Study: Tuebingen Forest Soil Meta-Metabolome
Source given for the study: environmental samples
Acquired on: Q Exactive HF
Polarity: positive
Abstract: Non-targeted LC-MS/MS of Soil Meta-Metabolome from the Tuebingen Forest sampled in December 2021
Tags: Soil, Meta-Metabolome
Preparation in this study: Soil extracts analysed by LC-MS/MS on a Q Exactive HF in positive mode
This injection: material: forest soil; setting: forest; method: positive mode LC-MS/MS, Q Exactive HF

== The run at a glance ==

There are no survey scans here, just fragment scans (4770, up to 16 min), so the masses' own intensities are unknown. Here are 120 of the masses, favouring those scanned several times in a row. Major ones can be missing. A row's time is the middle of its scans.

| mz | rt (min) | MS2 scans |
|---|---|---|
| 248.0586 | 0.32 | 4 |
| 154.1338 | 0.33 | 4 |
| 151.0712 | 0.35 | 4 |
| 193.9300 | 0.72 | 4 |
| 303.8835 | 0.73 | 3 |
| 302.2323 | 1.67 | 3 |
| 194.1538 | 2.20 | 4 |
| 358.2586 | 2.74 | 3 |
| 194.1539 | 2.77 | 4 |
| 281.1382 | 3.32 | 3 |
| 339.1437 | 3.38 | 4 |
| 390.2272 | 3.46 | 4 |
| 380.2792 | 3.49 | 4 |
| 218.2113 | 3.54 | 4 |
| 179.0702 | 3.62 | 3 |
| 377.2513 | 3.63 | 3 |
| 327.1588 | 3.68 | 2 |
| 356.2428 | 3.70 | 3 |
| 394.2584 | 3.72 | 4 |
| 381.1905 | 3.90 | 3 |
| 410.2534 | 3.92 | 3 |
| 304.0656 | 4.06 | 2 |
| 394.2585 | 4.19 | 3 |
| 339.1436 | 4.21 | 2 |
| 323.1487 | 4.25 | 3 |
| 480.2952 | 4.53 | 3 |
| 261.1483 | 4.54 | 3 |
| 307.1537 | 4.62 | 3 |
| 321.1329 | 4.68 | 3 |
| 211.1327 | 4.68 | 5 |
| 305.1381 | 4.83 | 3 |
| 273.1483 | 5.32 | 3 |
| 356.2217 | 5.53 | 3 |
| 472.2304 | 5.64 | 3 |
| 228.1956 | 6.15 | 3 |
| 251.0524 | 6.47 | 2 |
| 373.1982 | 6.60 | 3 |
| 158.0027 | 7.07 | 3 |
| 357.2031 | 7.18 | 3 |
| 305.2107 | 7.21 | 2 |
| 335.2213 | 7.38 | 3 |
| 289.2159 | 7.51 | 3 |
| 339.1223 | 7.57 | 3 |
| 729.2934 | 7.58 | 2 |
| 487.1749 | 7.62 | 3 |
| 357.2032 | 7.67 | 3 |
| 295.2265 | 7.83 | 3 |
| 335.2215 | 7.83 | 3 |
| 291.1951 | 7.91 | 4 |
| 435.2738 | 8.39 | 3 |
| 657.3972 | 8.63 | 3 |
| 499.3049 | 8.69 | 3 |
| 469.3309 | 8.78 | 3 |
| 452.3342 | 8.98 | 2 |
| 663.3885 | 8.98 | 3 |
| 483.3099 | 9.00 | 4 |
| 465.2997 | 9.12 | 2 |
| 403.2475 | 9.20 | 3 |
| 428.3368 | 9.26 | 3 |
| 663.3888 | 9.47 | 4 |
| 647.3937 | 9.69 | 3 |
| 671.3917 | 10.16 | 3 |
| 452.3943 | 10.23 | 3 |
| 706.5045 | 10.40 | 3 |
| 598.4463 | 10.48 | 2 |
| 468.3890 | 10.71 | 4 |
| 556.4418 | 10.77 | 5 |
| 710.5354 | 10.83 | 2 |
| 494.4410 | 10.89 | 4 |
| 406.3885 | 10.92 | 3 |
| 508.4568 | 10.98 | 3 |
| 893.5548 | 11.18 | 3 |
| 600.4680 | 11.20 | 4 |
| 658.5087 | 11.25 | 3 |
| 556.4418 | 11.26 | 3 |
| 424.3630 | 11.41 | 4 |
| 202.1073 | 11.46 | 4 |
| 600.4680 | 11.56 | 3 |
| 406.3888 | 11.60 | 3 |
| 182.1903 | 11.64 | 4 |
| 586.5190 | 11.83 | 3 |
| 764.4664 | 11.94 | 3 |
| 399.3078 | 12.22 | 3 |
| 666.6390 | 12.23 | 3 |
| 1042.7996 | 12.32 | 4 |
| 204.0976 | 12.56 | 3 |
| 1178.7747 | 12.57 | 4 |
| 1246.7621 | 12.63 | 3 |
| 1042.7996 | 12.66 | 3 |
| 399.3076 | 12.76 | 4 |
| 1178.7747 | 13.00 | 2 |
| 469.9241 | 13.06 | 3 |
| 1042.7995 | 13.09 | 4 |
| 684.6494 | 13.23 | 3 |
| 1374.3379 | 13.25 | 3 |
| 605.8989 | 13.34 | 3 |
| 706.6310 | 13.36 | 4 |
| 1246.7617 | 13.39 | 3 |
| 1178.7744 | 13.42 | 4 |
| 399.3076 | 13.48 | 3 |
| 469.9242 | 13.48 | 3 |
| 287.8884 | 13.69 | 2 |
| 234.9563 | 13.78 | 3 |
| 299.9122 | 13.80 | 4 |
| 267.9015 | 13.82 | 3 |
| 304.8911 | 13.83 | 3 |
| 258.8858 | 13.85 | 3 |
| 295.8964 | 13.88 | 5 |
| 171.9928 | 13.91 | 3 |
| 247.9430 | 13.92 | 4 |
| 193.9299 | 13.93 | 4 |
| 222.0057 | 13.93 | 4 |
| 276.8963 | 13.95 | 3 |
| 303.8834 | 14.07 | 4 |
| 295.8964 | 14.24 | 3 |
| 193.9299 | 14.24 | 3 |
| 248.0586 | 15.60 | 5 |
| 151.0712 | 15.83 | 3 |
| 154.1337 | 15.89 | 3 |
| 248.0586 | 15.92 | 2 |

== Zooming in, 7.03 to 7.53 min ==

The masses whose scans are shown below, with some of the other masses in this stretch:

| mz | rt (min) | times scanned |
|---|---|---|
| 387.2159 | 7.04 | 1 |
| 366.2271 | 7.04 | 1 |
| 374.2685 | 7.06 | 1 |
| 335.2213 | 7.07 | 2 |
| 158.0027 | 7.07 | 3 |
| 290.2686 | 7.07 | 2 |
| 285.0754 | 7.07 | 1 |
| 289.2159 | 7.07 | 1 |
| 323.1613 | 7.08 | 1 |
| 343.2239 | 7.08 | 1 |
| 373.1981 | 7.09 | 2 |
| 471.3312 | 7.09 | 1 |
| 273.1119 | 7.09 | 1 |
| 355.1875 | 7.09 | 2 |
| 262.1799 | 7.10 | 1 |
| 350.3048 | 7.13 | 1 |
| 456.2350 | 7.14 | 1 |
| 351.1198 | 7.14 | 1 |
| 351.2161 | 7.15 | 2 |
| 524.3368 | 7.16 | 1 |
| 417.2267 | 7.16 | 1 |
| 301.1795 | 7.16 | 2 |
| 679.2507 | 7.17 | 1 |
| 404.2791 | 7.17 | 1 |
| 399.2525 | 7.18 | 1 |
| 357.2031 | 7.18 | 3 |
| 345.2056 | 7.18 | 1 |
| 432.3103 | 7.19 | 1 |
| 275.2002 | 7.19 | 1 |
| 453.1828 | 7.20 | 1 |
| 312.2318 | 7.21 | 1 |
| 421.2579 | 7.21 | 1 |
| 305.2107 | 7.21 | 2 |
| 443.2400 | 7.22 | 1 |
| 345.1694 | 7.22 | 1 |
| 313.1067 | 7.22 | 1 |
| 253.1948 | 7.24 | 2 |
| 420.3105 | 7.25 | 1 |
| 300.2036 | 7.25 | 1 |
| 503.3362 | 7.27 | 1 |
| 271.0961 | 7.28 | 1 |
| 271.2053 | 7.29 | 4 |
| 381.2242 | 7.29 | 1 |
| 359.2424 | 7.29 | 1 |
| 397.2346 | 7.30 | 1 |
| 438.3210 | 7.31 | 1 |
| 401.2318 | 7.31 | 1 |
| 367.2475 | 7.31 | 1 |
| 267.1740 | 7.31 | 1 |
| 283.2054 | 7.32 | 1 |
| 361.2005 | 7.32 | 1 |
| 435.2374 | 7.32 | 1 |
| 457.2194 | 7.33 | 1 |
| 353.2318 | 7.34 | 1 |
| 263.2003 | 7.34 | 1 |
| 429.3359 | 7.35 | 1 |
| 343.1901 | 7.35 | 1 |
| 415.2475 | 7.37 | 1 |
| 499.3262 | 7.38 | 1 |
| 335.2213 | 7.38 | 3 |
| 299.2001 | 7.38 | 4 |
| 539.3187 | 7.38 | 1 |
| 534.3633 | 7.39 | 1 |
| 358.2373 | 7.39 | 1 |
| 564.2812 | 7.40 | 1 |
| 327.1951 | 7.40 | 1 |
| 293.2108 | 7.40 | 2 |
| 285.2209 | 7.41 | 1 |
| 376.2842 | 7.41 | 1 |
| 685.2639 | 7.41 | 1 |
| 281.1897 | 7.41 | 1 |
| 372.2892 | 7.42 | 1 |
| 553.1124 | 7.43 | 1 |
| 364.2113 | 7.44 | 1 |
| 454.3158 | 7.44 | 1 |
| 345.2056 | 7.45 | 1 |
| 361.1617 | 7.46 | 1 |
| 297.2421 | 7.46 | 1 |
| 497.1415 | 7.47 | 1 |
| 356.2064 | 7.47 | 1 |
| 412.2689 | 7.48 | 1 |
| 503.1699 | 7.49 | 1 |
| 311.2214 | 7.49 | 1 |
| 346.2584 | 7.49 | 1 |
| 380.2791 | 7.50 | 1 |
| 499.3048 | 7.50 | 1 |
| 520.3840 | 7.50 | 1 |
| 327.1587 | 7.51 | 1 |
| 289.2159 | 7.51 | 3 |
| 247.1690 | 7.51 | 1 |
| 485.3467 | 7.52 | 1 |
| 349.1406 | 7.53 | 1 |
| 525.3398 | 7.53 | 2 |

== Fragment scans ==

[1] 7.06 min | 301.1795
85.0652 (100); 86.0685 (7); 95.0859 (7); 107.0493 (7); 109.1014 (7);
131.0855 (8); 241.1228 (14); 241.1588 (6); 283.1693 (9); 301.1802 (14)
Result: Composition C19H25O3+; not identified further. Estimated probability 0.99.
Assigned peaks:
301.1802: precursor
283.1693: C19H23O2+ (H2O lost)
241.1588: C17H21O+ (C2H4O2 lost)
241.1228: C16H17O2+ (C3H8O lost)
109.1014: C8H13+ (C11H12O3 lost)
107.0493: C7H7O+ (C12H18O2 lost)
95.0859: C7H11+
85.0652: C5H9O+

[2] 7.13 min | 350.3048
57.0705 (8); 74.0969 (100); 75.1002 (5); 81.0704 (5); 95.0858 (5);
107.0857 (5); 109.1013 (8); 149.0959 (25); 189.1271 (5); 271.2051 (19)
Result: Ion formula probably C22H40NO2+. Estimated probability 0.87.
Assigned peaks:
189.1271: C13H17O+
109.1013: C8H13+
107.0857: C8H11+
95.0858: C7H11+
81.0704: C6H9+
74.0969: C4H12N+
57.0705: C4H9+
Structure candidates for C22H36O2 [M+NH4]+, most likely first:
Ganaxolone, CC(=O)C1CCC2C3CCC4CC(C)(O)CCC4(C)C3CCC12C 23%
none of these 77%

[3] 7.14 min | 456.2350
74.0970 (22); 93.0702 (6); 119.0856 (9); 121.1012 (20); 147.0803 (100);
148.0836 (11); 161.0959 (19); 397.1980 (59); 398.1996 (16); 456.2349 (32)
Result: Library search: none. Formula candidates: C19H39NO9P+, score 0.29. Low-mass fragments fit 161.0959 C11H13O+, 119.0856 C9H11+, 93.0702 C7H9+.

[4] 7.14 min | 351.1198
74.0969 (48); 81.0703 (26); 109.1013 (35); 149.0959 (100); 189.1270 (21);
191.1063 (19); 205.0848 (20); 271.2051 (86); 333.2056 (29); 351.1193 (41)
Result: Likely formula C19H20O5 ([M+Na]+, ion C19H20NaO5+). This ion alone may not settle the call. Estimated probability 0.78.
Assigned peaks:
351.1193: precursor
191.1063: C12H15O2+ (C7H5NaO3 lost)
189.1270: C13H17O+ (C6H3NaO4 lost)
109.1013: C8H13+
81.0703: C6H9+

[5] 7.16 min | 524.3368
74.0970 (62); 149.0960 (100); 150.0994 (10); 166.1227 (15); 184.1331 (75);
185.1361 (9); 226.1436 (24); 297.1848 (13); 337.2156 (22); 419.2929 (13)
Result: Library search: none. No confident formula. Low-mass fragments fit 166.1227 C10H16NO+.

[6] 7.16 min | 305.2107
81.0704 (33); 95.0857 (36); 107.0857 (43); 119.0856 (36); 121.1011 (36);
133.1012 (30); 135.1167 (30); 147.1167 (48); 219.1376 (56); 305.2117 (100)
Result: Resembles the [M+H-H2O]+ spectrum of FA 18:4;O (m/z 275.2006); the precursor differs by +CH2O. That gives C19H29O3+. The formula is firmer than the structure.
Assigned peaks:
305.2117: precursor
119.0856: C9H11+ (C10H18O3 lost)
107.0857: C8H11+ (C11H18O3 lost)
95.0857: C7H11+
81.0704: C6H9+

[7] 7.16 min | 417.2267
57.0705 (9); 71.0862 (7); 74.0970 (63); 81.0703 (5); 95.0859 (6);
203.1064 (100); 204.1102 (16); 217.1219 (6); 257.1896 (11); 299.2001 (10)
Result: Likely formula C24H32O6 ([M+H]+, ion C24H33O6+). Estimated probability 0.97.
Assigned peaks:
299.2001: C20H27O2+ (C4H6O4 lost)
257.1896: C18H25O+ (C6H8O5 lost)
217.1219: C14H17O2+
203.1064: C13H15O2+
95.0859: C7H11+
81.0703: C6H9+
71.0862: C5H11+
57.0705: C4H9+

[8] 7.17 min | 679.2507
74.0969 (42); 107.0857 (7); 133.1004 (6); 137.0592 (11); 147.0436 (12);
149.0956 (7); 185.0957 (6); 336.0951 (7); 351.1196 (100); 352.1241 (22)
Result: Comes out with scan 4, and the two masses fit one molecule, C19H20O5, as [M+Na]+ there and [2M+Na]+ here. Without that clue: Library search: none. No confident formula. Low-mass fragments fit 107.0857 C8H11+.

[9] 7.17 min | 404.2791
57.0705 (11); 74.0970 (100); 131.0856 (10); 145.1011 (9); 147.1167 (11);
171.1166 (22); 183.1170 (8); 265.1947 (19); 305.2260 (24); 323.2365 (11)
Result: Composition C24H38NO4+; not identified further. Estimated probability 0.97.
Assigned peaks:
323.2365: C23H31O+
305.2260: C23H29+
183.1170: C14H15+
57.0705: C4H9+

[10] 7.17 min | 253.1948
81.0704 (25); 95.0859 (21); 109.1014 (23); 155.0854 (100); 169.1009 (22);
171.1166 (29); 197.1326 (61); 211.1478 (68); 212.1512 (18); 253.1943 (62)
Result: Composition C19H25+; not identified further. Estimated probability 1.00.
Assigned peaks:
253.1943: precursor
211.1478: C16H19+ (C3H6 lost)
197.1326: C15H17+ (C4H8 lost)
169.1009: C13H13+ (C6H12 lost)
155.0854: C12H11+ (C7H14 lost)
109.1014: C8H13+ (C11H12 lost)
95.0859: C7H11+ (C12H14 lost)
81.0704: C6H9+ (C13H16 lost)

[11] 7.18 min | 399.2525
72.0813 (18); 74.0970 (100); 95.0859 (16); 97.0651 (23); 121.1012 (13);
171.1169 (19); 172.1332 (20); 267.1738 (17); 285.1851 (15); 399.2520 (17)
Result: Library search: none. No confident formula. Low-mass fragments fit 172.1332 C9H18NO2+, 97.0651 C6H9O+, 95.0859 C7H11+.

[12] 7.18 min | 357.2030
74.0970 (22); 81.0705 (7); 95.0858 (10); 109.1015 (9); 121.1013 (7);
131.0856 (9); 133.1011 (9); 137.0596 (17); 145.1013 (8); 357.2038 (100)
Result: Likely formula C20H30O4 ([M+Na]+, ion C20H30NaO4+). Estimated probability 0.96.
Assigned peaks:
357.2038: precursor
137.0596: C8H9O2+
109.1015: C8H13+
95.0858: C7H11+
81.0705: C6H9+

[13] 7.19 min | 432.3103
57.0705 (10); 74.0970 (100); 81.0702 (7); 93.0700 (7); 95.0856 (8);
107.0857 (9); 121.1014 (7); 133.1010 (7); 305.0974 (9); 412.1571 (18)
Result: Composition C26H42NO4+; not identified further. Estimated probability 1.00.
Assigned peaks:
107.0857: C8H11+
95.0856: C7H11+
93.0700: C7H9+
81.0702: C6H9+
57.0705: C4H9+

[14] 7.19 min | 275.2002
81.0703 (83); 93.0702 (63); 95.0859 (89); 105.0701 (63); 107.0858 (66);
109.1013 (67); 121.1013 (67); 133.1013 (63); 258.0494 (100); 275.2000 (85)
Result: Composition C18H27O2+; not identified further. Estimated probability 1.00.
Assigned peaks:
275.2000: precursor
109.1013: C8H13+ (C10H14O2 lost)
107.0858: C8H11+ (C10H16O2 lost)
105.0701: C8H9+ (C10H18O2 lost)
95.0859: C7H11+ (C11H16O2 lost)
93.0702: C7H9+ (C11H18O2 lost)
81.0703: C6H9+ (C12H18O2 lost)

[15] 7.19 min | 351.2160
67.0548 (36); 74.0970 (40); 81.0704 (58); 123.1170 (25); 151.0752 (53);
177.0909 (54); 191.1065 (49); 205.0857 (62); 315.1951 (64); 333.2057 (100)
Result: Likely formula C20H30O5 ([M+H]+, ion C20H31O5+). Estimated probability 0.92.
Assigned peaks:
333.2057: C20H29O4+ (H2O lost)
315.1951: C20H27O3+ (2 H2O lost)
205.0857: C12H13O3+ (C8H18O2 lost)
191.1065: C12H15O2+ (C8H16O3 lost)
177.0909: C11H13O2+ (C9H18O3 lost)
151.0752: C9H11O2+
123.1170: C9H15+
81.0704: C6H9+
67.0548: C5H7+

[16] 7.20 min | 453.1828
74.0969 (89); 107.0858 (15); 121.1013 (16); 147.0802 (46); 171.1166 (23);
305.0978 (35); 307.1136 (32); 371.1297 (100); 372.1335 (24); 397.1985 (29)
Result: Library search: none. No confident formula. Low-mass fragments fit 147.0802 C10H11O+, 107.0858 C8H11+, 74.0969 C4H12N+.

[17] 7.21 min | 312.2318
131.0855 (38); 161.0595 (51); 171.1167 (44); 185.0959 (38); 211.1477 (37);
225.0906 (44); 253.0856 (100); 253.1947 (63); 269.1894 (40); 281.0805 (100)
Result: Composition C21H30NO+; not identified further. A better scan would help confirm this. Estimated probability 0.92.
Assigned peaks:
269.1894: C19H25O+ (C2H5N lost)
253.1947: C19H25+ (C2H5NO lost)
211.1477: C16H19+ (C5H11NO lost)
185.0959: C13H13O+ (C8H17N lost)

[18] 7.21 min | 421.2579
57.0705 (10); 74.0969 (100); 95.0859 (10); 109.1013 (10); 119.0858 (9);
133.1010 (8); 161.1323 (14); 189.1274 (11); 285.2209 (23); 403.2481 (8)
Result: Composition C24H37O6+; not identified further. This ion alone may not settle the call. Some main peaks are unassigned, so the spectrum may be mixed.

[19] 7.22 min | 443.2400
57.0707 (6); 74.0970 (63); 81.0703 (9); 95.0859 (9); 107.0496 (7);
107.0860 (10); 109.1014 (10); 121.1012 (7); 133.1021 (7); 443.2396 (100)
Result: Ion formula probably C24H36NaO6+. Estimated probability 0.60.
Assigned peaks:
443.2396: precursor
109.1014: C8H13+
107.0860: C8H11+
107.0496: C7H7O+
95.0859: C7H11+
81.0703: C6H9+
57.0707: C4H9+

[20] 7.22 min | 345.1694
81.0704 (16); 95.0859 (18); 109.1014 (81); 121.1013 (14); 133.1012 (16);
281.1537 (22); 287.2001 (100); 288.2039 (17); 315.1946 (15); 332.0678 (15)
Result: Likely formula C20H24O5 ([M+H]+, ion C20H25O5+). Estimated probability 0.83.
Assigned peaks:
281.1537: C19H21O2+ (CH2O2 + H2O lost)
109.1014: C8H13+
95.0859: C7H11+
81.0704: C6H9+

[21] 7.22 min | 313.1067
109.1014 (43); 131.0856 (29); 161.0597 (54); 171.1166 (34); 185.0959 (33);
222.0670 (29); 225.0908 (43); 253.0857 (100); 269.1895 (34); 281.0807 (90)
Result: Composition C18H17O5+; not identified further. Estimated probability 1.00.
Assigned peaks:
281.0807: C17H13O4+ (CH4O lost)
253.0857: C16H13O3+ (C2H4O2 lost)
225.0908: C15H13O2+ (C3H4O3 lost)
222.0670: C15H10O2+•
185.0959: C13H13O+ (C5H4O4 lost)
161.0597: C10H9O2+ (C8H8O3 lost)

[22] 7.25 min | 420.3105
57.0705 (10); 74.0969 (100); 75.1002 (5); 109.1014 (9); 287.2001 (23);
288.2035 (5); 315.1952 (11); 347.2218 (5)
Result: Composition C25H42NO4+; not identified further. Estimated probability 0.99.
Assigned peaks:
347.2218: C21H31O4+ (C4H11N lost)
287.2001: C19H27O2+ (C6H15NO2 lost)
109.1014: C8H13+
57.0705: C4H9+

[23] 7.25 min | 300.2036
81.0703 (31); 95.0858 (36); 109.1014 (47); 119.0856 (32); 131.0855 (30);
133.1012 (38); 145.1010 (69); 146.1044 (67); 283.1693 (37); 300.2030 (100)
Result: Composition C20H27O2+; not identified further. The selected precursor is its M+1 isotope peak. Estimated probability 0.94.

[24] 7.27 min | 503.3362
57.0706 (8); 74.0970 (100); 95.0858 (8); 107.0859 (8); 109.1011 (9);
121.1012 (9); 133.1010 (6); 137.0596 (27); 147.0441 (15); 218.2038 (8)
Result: Composition C30H47O6+; not identified further. Some main peaks are unassigned, so the spectrum may be mixed.

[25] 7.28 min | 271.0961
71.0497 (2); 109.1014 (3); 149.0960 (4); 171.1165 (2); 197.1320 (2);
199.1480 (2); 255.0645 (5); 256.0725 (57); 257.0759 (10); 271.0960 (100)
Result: Likely formula C16H14O4 ([M+H]+, ion C16H15O4+). Estimated probability 0.98.
Assigned peaks:
271.0960: precursor
256.0725: C15H12O4+•
255.0645: C15H11O4+ (CH4 lost)

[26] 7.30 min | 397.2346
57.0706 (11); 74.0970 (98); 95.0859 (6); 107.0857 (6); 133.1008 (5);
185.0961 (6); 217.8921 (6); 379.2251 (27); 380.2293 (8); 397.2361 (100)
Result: Ion formula probably C23H34NaO4+. This ion alone may not settle the call.

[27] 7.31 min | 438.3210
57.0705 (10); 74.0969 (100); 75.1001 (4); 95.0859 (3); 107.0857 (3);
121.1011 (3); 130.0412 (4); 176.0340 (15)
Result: Composition C25H44NO5+; not identified further. Estimated probability 0.98.
Assigned peaks:
176.0340: C9H6NO3+
57.0705: C4H9+

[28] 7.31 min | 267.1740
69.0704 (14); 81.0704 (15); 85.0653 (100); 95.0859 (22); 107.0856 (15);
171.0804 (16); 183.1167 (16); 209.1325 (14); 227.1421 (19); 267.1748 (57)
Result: Composition C19H23O+; not identified further. Estimated probability 0.99.
Assigned peaks:
267.1748: precursor
209.1325: C16H17+ (C3H6O lost)
183.1167: C14H15+ (C5H8O lost)
171.0804: C12H11O+ (C7H12 lost)
107.0856: C8H11+ (C11H12O lost)
95.0859: C7H11+ (C12H12O lost)
85.0653: C5H9O+ (C14H14 lost)
81.0704: C6H9+ (C13H14O lost)
69.0704: C5H9+ (C14H14O lost)

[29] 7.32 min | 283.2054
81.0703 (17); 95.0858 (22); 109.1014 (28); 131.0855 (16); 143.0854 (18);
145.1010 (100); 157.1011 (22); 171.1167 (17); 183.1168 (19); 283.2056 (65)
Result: Composition C20H27O+; not identified further. Estimated probability 1.00.
Assigned peaks:
283.2056: precursor
183.1168: C14H15+ (C6H12O lost)
157.1011: C12H13+ (C8H14O lost)
143.0854: C11H11+ (C9H16O lost)
109.1014: C8H13+ (C12H14O lost)
95.0858: C7H11+ (C13H16O lost)
81.0703: C6H9+

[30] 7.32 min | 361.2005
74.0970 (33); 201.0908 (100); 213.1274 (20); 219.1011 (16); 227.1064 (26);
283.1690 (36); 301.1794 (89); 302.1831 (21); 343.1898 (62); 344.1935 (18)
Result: Likely formula C21H28O5 ([M+H]+, ion C21H29O5+). Estimated probability 0.97. Likely class: Prenol lipids.
Assigned peaks:
343.1898: C21H27O4+ (H2O lost)
301.1794: C19H25O3+ (C2H4O2 lost)
283.1690: C19H23O2+ (C2H6O3 lost)
227.1064: C15H15O2+ (C6H14O3 lost)
219.1011: C13H15O3+ (C8H14O2 lost)
213.1274: C15H17O+ (C6H12O4 lost)
201.0908: C13H13O2+ (C8H16O3 lost)
Structure candidates for C21H28O5 [M+H]+, most likely first:
COC(=O)C1(C)CCCC2(C)c3ccc(C(C)(C)OO)cc3C(=O)CC12 7%
COC(=O)C1(C)CCCC2(C)c3cc(OC)cc(CCO)c3C(=O)CC12 5%
none of these 88%

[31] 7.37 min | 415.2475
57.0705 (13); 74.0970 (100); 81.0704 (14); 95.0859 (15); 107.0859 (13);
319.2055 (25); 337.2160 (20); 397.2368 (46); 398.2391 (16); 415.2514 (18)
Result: Likely formula C25H34O5 ([M+H]+, ion C25H35O5+). Estimated probability 0.94.
Assigned peaks:
415.2514: precursor
397.2368: C25H33O4+ (H2O lost)
337.2160: C23H29O2+ (C2H6O3 lost)
319.2055: C23H27O+
107.0859: C8H11+
95.0859: C7H11+
81.0704: C6H9+
57.0705: C4H9+

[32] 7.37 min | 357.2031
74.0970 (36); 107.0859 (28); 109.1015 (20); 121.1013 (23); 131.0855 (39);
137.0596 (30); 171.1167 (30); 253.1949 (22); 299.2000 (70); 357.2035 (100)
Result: Likely formula C20H30O4 ([M+Na]+, ion C20H30NaO4+). Estimated probability 0.93.
Assigned peaks:
357.2035: precursor
299.2000: C20H27O2+
253.1949: C19H25+
137.0596: C8H9O2+
109.1015: C8H13+
107.0859: C8H11+

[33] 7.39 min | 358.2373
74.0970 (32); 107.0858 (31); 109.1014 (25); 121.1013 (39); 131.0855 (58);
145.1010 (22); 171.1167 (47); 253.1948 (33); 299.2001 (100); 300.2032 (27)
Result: Likely formula C22H31NO3 ([M+H]+, ion C22H32NO3+). Estimated probability 0.80.
Assigned peaks:
299.2001: C20H27O2+ (C2H5NO lost)
253.1948: C19H25+ (C3H7NO3 lost)
109.1014: C8H13+
107.0858: C8H11+
74.0970: C4H12N+

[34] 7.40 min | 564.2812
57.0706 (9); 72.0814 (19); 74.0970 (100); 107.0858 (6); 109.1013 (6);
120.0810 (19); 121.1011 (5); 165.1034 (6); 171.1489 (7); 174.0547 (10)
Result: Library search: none. No confident formula. Low-mass fragments fit 171.1489 C9H19N2O+, 120.0810 C8H10N+, 109.1013 C8H13+, 107.0858 C8H11+.

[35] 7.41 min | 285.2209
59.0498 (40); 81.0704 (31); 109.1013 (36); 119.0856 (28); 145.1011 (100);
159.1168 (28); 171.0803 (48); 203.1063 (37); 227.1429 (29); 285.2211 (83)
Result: Composition C20H29O+; not identified further. Estimated probability 1.00.
Assigned peaks:
285.2211: precursor
227.1429: C16H19O+ (C4H10 lost)
171.0803: C12H11O+ (C8H18 lost)
119.0856: C9H11+ (C11H18O lost)
109.1013: C8H13+ (C12H16O lost)
81.0704: C6H9+
59.0498: C3H7O+

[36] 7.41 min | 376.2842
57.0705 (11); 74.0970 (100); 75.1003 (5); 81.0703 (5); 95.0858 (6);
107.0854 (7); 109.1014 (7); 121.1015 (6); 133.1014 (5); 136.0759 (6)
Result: Composition C23H38NO3+; not identified further. Estimated probability 0.99.
Assigned peaks:
136.0759: C8H10NO+
109.1014: C8H13+
107.0854: C8H11+
95.0858: C7H11+
81.0703: C6H9+
74.0970: C4H12N+
57.0705: C4H9+

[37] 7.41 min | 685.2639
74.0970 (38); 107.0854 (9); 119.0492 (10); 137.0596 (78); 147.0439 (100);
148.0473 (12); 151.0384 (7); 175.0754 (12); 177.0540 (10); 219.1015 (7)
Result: Ion formula probably C39H41O11+. Estimated probability 0.86.
Assigned peaks:
219.1015: C13H15O3+
177.0540: C10H9O3+
175.0754: C11H11O2+
151.0384: C8H7O3+
147.0439: C9H7O2+
137.0596: C8H9O2+
119.0492: C8H7O+
107.0854: C8H11+

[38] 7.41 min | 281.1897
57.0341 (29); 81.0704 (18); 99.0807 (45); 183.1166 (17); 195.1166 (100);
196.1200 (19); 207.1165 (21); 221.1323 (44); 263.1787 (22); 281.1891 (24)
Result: Composition C20H25O+; not identified further. Estimated probability 1.00.
Assigned peaks:
281.1891: precursor
263.1787: C20H23+ (H2O lost)
221.1323: C17H17+ (C3H8O lost)
207.1165: C16H15+ (C4H10O lost)
195.1166: C15H15+ (C5H10O lost)
183.1166: C14H15+ (C6H10O lost)
99.0807: C6H11O+ (C14H14 lost)
81.0704: C6H9+
57.0341: C3H5O+

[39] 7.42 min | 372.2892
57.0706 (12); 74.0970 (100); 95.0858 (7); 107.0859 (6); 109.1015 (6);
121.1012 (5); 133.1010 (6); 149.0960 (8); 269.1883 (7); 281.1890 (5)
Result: Composition C24H38NO2+; not identified further. Estimated probability 0.98.
Assigned peaks:
109.1015: C8H13+
107.0859: C8H11+
95.0858: C7H11+
74.0970: C4H12N+
57.0706: C4H9+

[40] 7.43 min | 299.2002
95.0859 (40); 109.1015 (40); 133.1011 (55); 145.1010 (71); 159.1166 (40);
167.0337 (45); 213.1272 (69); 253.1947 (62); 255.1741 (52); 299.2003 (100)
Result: Composition C20H27O2+; not identified further. Estimated probability 1.00.
Assigned peaks:
299.2003: precursor
255.1741: C18H23O+ (C2H4O lost)
253.1947: C19H25+ (CH2O2 lost)
213.1272: C15H17O+ (C5H10O lost)
109.1015: C8H13+ (C12H14O2 lost)
95.0859: C7H11+

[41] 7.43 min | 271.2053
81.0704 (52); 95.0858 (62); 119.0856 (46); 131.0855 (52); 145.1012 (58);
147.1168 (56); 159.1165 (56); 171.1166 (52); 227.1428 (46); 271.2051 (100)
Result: Composition C19H27O+; not identified further. Estimated probability 1.00. Likely class: Steroids and steroid derivatives.
Assigned peaks:
271.2051: precursor
227.1428: C16H19O+ (C3H8 lost)
119.0856: C9H11+ (C10H16O lost)
95.0858: C7H11+ (C12H16O lost)
81.0704: C6H9+ (C13H18O lost)

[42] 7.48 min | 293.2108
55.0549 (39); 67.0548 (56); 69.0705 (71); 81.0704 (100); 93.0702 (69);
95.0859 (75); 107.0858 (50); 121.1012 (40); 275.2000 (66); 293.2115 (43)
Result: Composition C18H29O3+; not identified further. Estimated probability 1.00. Likely class: Fatty Acyls.
Assigned peaks:
293.2115: precursor
275.2000: C18H27O2+ (H2O lost)
107.0858: C8H11+ (C10H18O3 lost)
95.0859: C7H11+ (C11H18O3 lost)
93.0702: C7H9+
81.0704: C6H9+
69.0705: C5H9+
67.0548: C5H7+
55.0549: C4H7+

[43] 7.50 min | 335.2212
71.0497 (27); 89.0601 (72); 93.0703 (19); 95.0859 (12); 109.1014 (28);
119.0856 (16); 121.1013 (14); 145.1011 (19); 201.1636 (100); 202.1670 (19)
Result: Likely formula C20H30O4 ([M+H]+, ion C20H31O4+). Estimated probability 0.95.
Assigned peaks:
201.1636: C15H21+ (C5H10O4 lost)
119.0856: C9H11+
109.1014: C8H13+
95.0859: C7H11+
93.0703: C7H9+
71.0497: C4H7O+
Structure candidates for C20H30O4 [M+H]+, most likely first:
CC(C)C1(O)C=C2C(=O)CC3C(C)(C(=O)O)CCCC3(C)C2CC1 8%
CC1(C(=O)O)CCCC2(C)C3CC4OC(C)(C)C4(O)C=C3CCC12 4%
none of these 88%

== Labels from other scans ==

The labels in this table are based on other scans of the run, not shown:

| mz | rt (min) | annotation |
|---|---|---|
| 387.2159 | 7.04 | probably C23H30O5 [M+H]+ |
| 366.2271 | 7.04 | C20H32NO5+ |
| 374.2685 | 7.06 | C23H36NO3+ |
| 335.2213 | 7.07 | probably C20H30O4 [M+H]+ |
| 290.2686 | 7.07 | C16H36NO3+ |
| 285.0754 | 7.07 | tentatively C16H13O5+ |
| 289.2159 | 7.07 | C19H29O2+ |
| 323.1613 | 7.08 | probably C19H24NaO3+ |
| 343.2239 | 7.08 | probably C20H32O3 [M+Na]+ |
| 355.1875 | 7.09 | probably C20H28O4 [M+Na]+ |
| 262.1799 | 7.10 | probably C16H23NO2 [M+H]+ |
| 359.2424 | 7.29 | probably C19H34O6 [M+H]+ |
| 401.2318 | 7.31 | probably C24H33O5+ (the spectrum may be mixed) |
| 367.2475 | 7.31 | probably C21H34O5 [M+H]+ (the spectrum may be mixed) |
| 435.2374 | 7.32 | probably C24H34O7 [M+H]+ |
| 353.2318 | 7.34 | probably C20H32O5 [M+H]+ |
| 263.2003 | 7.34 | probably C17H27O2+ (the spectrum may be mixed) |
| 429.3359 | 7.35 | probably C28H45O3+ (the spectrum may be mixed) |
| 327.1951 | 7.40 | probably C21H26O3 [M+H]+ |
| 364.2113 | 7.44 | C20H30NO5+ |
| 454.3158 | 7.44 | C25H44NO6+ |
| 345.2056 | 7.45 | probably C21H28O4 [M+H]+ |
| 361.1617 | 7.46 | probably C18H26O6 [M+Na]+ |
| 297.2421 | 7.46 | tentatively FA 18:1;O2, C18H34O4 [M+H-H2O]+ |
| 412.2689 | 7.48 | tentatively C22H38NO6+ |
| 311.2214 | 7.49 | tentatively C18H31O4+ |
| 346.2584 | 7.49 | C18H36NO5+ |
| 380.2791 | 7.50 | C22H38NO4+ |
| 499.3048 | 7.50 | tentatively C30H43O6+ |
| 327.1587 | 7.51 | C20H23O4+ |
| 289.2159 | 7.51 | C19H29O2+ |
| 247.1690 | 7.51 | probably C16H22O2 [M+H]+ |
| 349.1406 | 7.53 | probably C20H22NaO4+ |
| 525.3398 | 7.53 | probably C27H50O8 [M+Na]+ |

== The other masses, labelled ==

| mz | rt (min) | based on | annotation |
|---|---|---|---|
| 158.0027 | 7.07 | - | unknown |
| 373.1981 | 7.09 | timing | probably [M+Na]+ of the molecule that gives 351.2161 (C20H30O5) |
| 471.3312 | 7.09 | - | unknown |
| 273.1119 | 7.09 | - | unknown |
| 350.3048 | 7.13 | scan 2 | tentatively C22H40NO2+ |
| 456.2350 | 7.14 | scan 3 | unknown |
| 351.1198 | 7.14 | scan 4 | probably C19H20O5 [M+Na]+ |
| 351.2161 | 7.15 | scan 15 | probably C20H30O5 [M+H]+ |
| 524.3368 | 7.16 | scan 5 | unknown |
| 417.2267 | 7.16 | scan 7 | probably C24H32O6 [M+H]+ |
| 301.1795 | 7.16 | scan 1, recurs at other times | C19H25O3+ (perhaps background, or a peak's tail) |
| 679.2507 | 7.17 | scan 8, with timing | probably [2M+Na]+ of the molecule that gives 351.1198 (C19H20O5) |
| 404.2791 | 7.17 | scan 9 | C24H38NO4+ |
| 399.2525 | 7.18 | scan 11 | unknown |
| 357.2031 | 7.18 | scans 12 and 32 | probably C20H30O4 [M+Na]+ |
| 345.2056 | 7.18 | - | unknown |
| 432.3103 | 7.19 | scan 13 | C26H42NO4+ |
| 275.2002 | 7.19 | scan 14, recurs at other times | C18H27O2+ (perhaps background, or a peak's tail) |
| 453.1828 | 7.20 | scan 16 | unknown |
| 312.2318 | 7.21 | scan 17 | probably C21H30NO+ |
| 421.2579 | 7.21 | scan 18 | probably C24H37O6+ (the spectrum may be mixed) |
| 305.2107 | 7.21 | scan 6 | C19H29O3+ |
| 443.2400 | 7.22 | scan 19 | tentatively C24H36NaO6+ |
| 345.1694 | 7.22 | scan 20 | probably C20H24O5 [M+H]+ |
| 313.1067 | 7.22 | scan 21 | C18H17O5+ |
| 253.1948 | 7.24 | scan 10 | C19H25+ |
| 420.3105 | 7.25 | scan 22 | C25H42NO4+ |
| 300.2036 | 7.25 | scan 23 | perhaps an isotope peak of C20H27O2+ |
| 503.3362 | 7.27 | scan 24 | probably C30H47O6+ (the spectrum may be mixed) |
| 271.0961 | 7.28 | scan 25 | probably C16H14O4 [M+H]+ |
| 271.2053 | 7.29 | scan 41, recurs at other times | C19H27O+ (perhaps background, or a peak's tail) |
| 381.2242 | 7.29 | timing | probably [M+Na]+ of the molecule that gives 359.2424 (C19H34O6) |
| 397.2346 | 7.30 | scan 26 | tentatively C23H34NaO4+ |
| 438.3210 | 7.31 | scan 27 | C25H44NO5+ |
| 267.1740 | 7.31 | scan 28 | C19H23O+ |
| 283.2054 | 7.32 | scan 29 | C20H27O+ |
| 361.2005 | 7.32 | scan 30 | probably C21H28O5 [M+H]+ |
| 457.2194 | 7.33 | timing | probably [M+Na]+ of the molecule that gives 435.2374 (C24H34O7) |
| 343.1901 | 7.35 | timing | probably [M+H-H2O]+ of the molecule that gives 361.2005 (C21H28O5) |
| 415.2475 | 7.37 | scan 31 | probably C25H34O5 [M+H]+ |
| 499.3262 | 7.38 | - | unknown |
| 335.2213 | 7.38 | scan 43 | probably C20H30O4 [M+H]+ |
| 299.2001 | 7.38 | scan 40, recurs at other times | C20H27O2+ (perhaps background, or a peak's tail) |
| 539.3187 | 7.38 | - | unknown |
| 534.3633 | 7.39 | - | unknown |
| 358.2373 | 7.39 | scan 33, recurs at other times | probably C22H31NO3 [M+H]+ (perhaps background, or a peak's tail) |
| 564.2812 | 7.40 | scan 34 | unknown |
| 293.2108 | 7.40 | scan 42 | C18H29O3+ |
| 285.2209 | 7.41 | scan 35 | C20H29O+ |
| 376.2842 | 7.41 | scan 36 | C23H38NO3+ |
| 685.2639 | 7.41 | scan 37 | tentatively C39H41O11+ |
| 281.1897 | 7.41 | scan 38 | C20H25O+ |
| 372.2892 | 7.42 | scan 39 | C24H38NO2+ |
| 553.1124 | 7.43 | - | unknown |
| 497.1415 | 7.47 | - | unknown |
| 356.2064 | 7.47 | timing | probably [M+NH4]+ of the molecule that gives 361.1617 (C18H26O6) |
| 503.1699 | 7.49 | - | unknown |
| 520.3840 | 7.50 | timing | probably [M+NH4]+ of the molecule that gives 525.3398 (C27H50O8) |
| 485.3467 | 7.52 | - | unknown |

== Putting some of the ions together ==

- At 7.14 min, 2 masses probably come from one molecule, C19H20O5: 351.1198 [M+Na]+ and 679.2507 [2M+Na]+.
- At 7.15 min, 2 masses probably come from one molecule, C20H30O5: 351.2161 [M+H]+ and 373.1981 [M+Na]+.
- At 7.29 min, 2 masses probably come from one molecule, C19H34O6: 359.2424 [M+H]+ and 381.2242 [M+Na]+.
- At 7.32 min, 2 masses probably come from one molecule, C21H28O5: 361.2005 [M+H]+ and 343.1901 [M+H-H2O]+.
- At 7.32 min, 2 masses probably come from one molecule, C24H34O7: 435.2374 [M+H]+ and 457.2194 [M+Na]+.
- At 7.46 min, 2 masses probably come from one molecule, C18H26O6: 361.1617 [M+Na]+ and 356.2064 [M+NH4]+.
- At 7.53 min, 2 masses probably come from one molecule, C27H50O8: 525.3398 [M+Na]+ and 520.3840 [M+NH4]+.